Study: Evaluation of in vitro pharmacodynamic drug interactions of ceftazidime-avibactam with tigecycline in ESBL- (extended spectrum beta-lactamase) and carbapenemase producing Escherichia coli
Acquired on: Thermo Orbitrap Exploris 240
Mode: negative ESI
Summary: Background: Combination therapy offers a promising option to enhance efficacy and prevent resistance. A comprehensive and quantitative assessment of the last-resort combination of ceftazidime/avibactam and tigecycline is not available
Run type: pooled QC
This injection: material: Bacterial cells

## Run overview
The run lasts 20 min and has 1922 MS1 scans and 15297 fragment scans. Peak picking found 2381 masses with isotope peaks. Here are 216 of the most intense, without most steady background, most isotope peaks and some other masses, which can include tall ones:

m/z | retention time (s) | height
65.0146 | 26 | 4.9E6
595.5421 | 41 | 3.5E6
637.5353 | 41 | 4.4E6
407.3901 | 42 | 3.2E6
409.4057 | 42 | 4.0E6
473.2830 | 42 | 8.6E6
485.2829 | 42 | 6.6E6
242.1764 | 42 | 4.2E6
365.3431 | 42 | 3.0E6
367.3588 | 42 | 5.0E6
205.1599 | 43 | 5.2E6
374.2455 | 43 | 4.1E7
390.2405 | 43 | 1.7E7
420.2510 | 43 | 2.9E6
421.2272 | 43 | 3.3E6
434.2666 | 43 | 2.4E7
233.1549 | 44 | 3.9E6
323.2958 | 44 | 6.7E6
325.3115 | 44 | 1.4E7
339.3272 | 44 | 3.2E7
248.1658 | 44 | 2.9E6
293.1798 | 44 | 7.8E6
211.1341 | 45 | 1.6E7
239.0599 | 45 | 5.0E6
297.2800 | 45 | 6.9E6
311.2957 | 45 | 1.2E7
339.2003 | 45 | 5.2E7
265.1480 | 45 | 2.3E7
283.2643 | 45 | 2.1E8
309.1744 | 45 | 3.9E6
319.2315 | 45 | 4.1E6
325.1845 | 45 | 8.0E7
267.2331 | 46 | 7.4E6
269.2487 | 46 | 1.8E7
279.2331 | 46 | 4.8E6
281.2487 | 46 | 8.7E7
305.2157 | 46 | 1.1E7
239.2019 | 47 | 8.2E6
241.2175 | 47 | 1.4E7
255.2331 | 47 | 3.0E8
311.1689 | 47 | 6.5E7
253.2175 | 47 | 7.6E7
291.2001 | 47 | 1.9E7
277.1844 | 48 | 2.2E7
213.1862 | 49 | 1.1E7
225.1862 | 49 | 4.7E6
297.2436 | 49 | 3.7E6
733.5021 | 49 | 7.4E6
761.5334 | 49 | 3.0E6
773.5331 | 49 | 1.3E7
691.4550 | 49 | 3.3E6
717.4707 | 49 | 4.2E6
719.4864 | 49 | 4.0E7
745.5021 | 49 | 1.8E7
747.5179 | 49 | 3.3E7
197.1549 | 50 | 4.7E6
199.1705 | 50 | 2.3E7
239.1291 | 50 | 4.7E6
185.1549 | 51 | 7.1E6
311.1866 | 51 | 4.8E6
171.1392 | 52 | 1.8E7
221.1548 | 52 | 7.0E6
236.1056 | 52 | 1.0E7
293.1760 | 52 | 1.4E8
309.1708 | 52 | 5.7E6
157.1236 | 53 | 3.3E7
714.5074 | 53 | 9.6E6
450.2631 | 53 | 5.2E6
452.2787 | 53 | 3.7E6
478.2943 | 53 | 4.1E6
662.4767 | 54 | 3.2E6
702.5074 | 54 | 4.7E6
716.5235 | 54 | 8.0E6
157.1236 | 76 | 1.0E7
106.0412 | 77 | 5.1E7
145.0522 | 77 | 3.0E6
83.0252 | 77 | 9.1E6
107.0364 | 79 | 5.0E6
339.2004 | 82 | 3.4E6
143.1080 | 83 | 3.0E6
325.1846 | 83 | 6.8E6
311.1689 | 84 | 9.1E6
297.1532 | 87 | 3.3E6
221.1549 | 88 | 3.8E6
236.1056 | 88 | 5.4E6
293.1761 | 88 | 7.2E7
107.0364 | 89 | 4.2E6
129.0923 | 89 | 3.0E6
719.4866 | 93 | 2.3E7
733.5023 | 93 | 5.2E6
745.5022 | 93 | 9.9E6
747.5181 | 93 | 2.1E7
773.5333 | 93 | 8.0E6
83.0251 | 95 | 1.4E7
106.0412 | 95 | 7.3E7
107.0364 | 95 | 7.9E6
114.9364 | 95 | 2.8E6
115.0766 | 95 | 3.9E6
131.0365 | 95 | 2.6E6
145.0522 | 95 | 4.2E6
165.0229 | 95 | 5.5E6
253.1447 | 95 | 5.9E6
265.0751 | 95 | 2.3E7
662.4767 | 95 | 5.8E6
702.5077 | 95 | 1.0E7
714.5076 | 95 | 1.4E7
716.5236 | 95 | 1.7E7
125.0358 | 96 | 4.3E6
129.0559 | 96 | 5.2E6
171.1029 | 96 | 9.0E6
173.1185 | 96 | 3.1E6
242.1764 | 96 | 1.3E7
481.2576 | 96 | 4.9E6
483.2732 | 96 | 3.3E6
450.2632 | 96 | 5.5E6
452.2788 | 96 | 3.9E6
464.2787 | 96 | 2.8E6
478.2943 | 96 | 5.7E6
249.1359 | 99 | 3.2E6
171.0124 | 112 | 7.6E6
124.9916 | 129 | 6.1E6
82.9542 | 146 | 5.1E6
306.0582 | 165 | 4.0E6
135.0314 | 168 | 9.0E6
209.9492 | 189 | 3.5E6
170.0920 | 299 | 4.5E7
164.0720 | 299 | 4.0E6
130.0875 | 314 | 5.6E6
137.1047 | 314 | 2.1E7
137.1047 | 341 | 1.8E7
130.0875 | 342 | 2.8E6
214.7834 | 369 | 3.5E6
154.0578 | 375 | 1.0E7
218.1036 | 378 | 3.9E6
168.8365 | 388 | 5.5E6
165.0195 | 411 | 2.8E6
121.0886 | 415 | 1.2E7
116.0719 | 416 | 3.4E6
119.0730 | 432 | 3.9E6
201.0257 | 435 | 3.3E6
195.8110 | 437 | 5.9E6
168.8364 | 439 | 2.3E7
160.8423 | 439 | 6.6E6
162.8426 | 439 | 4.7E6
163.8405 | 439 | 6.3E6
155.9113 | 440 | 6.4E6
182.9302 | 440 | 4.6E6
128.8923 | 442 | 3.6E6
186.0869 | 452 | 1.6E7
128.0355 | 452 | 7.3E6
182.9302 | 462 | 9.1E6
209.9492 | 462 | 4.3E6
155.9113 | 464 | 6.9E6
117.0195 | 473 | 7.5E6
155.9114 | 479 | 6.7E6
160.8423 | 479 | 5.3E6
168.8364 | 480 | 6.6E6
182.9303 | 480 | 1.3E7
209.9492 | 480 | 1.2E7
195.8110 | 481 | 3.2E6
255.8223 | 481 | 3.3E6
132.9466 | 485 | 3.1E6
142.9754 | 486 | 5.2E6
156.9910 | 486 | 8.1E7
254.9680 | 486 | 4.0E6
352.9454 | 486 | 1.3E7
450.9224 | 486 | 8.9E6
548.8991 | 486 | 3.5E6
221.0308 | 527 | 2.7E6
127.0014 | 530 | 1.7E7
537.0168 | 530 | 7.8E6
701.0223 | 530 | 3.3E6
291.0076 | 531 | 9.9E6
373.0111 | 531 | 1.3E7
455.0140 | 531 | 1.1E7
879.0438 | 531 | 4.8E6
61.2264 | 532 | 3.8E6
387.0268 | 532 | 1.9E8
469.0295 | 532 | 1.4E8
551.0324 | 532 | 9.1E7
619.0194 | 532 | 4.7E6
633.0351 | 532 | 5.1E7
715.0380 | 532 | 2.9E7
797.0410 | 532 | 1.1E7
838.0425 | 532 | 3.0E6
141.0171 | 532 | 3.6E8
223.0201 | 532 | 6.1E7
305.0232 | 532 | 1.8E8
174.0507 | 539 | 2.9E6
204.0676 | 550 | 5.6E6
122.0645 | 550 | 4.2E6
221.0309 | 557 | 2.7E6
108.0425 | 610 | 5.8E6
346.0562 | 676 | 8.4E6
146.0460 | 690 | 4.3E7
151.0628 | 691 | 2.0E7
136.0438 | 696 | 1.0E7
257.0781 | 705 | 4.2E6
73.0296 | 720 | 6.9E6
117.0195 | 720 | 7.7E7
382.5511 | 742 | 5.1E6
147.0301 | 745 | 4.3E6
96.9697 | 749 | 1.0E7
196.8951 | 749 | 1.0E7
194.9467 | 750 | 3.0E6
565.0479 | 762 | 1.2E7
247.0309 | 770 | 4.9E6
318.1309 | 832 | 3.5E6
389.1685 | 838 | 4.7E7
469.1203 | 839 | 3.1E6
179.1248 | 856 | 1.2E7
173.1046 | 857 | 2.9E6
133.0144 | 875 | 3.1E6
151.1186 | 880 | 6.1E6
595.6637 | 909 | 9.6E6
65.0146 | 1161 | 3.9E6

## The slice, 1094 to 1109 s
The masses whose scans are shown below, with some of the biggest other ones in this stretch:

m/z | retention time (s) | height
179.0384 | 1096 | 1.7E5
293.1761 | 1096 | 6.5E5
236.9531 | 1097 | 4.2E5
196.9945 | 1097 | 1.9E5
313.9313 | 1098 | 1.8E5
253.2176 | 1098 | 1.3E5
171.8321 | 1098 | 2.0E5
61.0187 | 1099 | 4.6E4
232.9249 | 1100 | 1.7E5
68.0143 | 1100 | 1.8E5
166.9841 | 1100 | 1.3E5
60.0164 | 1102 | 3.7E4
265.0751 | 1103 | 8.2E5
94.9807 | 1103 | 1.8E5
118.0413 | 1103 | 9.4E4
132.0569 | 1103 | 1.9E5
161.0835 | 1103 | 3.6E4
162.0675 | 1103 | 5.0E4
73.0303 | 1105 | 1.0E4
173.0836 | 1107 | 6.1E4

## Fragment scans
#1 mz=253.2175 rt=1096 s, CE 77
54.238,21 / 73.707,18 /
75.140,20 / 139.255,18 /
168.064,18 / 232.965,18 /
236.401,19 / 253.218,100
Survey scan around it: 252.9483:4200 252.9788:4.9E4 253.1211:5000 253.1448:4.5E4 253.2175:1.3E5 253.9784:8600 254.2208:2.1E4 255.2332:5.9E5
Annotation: Ion formula C16H29O2-; adduct and structure open. This scan alone may not settle the call. Much of the strong signal is not assigned to this ion.

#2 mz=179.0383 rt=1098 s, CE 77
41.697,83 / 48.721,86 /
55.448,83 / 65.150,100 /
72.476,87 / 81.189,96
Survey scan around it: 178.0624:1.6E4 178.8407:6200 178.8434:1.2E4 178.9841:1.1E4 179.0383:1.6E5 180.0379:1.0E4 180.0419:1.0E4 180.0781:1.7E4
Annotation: Ion formula probably C6H11O4S-. This scan alone may not settle the call. Much of the strong signal is not assigned to this ion.

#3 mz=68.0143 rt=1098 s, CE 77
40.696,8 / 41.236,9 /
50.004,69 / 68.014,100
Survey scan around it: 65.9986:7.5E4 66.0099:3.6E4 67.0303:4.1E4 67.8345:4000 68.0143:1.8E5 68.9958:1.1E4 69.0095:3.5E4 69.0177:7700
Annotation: C3H2NO-; most likely C3H3NO as [M-H]-. No structure assigned. This scan alone may not settle the call. Estimated probability 0.85.
Peaks: 50.004: C3N- loss of H2O; 68.014: C3H2NO- (precursor)

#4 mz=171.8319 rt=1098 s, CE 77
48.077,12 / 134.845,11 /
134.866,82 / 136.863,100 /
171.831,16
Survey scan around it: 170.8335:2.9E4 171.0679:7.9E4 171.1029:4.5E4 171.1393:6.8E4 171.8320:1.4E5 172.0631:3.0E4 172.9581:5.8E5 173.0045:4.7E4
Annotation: Reads as inorganic or metal-containing ion. This scan alone may not settle the call. Estimated probability 0.78.

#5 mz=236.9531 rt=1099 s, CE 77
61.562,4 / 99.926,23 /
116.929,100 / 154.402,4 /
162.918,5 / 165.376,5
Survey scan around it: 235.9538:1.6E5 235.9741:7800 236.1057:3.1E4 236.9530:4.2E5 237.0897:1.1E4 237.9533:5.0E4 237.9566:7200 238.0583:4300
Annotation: Reads as metal adduct ion. Estimated probability 0.53.

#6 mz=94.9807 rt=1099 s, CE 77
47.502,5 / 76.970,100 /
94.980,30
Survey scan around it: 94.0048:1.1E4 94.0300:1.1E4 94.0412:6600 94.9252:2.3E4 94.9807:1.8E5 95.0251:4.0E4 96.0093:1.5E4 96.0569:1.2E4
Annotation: Ion formula CH3O3S-; adduct and structure open. This scan alone may not settle the call. Estimated probability 0.98.
Peaks: 76.970: CHO2S- loss of H2O; 94.980: CH3O3S- (precursor)
Candidates for CH4O3S [M-H]-, with the chance of each: Methanesulfonic acid, CS(=O)(=O)O, p=0.26; C=S(=O)(O)O, p=0.06; hydroxymethanesulfinic acid, O=S(O)CO, p=0.03; other, p=0.65

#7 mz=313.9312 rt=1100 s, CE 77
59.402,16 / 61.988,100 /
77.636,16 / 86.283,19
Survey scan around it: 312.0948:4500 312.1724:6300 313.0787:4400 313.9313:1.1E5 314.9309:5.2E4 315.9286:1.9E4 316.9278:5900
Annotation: Reads as inorganic or metal-containing ion. This scan alone may not settle the call. Estimated probability 0.78.

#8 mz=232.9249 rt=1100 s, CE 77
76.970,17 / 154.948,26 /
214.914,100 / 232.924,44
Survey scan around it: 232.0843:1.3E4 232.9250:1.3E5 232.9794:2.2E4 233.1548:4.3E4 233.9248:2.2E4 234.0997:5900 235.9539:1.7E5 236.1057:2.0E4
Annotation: Reads as inorganic or metal-containing ion. Estimated probability 0.80.

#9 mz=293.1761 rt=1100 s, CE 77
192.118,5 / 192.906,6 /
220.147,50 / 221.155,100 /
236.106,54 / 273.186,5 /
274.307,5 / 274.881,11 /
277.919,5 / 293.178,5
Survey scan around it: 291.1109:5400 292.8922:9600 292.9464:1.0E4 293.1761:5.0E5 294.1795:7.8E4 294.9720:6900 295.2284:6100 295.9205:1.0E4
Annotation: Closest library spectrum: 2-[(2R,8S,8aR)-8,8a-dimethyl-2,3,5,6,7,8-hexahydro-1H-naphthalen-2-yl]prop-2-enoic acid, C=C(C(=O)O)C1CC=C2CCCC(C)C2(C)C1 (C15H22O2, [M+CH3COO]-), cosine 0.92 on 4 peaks; too weak to name it. Tentative formulas, best first: C17H25O4-, score 0.90.

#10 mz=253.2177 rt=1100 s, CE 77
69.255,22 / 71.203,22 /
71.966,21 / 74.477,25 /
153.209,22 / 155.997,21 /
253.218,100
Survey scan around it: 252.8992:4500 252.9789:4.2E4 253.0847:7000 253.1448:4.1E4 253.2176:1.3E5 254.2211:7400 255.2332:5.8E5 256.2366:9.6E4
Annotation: Ion formula C16H29O2-; adduct and structure open. This scan alone may not settle the call. Much of the strong signal is not assigned to this ion.

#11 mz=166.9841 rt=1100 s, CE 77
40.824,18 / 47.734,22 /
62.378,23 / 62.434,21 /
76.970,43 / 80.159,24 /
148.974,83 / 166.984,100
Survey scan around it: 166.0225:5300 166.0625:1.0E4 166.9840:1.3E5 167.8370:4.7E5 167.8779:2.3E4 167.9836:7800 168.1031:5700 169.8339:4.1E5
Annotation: Reads as inorganic or metal-containing ion. Estimated probability 0.80.

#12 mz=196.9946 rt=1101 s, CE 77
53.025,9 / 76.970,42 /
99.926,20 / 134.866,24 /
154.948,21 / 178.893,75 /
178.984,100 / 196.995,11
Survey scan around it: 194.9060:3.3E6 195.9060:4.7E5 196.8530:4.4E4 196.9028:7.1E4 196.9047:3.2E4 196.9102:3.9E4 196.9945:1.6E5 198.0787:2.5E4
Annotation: Reads as inorganic or metal-containing ion. Estimated probability 0.80. The spectrum may be mixed.

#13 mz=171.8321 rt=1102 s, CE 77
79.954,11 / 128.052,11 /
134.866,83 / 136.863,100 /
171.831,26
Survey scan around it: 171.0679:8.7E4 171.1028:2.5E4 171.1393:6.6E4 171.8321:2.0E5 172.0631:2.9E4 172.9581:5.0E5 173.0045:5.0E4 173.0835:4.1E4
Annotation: Reads as inorganic or metal-containing ion. This scan alone may not settle the call. Estimated probability 0.78.

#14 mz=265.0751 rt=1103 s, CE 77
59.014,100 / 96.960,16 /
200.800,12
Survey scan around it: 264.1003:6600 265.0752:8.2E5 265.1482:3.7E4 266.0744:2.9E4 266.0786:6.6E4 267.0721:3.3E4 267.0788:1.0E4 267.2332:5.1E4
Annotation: Ion formula probably C10H17O6S-. Estimated probability 0.77.
Peaks: 59.014: C2H3O2-; 96.960: HO4S-

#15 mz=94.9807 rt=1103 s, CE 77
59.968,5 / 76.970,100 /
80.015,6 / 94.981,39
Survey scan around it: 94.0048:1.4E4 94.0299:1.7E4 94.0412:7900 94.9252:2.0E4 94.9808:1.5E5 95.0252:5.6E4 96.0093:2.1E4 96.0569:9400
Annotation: CH3O3S-; most likely CH4O3S as [M-H]-. No structure assigned. This scan alone may not settle the call. Estimated probability 0.78.
Peaks: 76.970: CHO2S- loss of H2O; 94.981: CH3O3S- (precursor)
Candidates for CH4O3S [M-H]-, with the chance of each: Methanesulfonic acid, CS(=O)(=O)O, p=0.29; C=S(=O)(O)O, p=0.05; hydroxymethanesulfinic acid, O=S(O)CO, p=0.03; other, p=0.63

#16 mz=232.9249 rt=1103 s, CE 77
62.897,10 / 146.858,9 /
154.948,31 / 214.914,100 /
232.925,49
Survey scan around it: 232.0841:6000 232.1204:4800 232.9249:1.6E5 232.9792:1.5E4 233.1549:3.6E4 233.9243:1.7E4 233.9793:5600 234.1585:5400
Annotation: Reads as inorganic or metal-containing ion. This scan alone may not settle the call. Estimated probability 0.78.

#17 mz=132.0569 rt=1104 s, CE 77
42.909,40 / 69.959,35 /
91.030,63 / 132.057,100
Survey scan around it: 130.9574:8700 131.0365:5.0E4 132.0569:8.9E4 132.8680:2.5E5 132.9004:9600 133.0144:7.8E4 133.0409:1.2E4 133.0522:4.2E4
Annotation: C7H6N3-; most likely C7H7N3 as [M-H]-. No structure assigned.

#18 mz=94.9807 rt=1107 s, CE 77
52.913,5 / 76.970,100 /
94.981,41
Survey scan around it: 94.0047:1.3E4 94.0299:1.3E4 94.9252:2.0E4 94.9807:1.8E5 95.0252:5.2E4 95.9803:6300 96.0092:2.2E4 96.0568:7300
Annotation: Ion formula CH3O3S-; adduct and structure open. This scan alone may not settle the call. Estimated probability 0.94.
Peaks: 76.970: CHO2S- loss of H2O; 94.981: CH3O3S- (precursor)
Candidates for CH4O3S [M-H]-, with the chance of each: Methanesulfonic acid, CS(=O)(=O)O, p=0.23; C=S(=O)(O)O, p=0.04; other, p=0.73

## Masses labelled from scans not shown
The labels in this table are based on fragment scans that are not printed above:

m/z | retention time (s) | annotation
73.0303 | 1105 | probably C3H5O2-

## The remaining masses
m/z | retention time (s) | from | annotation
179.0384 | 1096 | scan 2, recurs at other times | tentatively C6H11O4S- (the spectrum may be mixed) (perhaps background, or a peak's tail)
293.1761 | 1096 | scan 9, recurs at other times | unassigned (perhaps background, or a peak's tail)
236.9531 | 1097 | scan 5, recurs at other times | probably a metal adduct ion (perhaps background, or a peak's tail)
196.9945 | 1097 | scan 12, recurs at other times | probably an inorganic or metal-containing ion (perhaps background, or a peak's tail)
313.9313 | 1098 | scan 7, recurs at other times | probably an inorganic or metal-containing ion (perhaps background, or a peak's tail)
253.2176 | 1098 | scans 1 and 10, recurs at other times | probably C16H29O2- (the spectrum may be mixed) (perhaps background, or a peak's tail)
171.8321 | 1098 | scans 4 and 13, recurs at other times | probably an inorganic or metal-containing ion (perhaps background, or a peak's tail)
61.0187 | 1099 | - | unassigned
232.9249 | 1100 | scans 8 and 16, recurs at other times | probably an inorganic or metal-containing ion (perhaps background, or a peak's tail)
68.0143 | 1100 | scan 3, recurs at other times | probably C3H3NO [M-H]- (perhaps background, or a peak's tail)
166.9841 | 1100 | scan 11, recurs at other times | probably an inorganic or metal-containing ion (perhaps background, or a peak's tail)
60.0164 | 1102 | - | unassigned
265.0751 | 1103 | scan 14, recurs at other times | tentatively C10H17O6S- (perhaps background, or a peak's tail)
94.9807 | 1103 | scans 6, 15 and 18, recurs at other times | probably CH4O3S [M-H]- (perhaps background, or a peak's tail)
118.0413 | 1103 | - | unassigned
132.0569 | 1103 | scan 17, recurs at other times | probably C7H7N3 [M-H]- (perhaps background, or a peak's tail)
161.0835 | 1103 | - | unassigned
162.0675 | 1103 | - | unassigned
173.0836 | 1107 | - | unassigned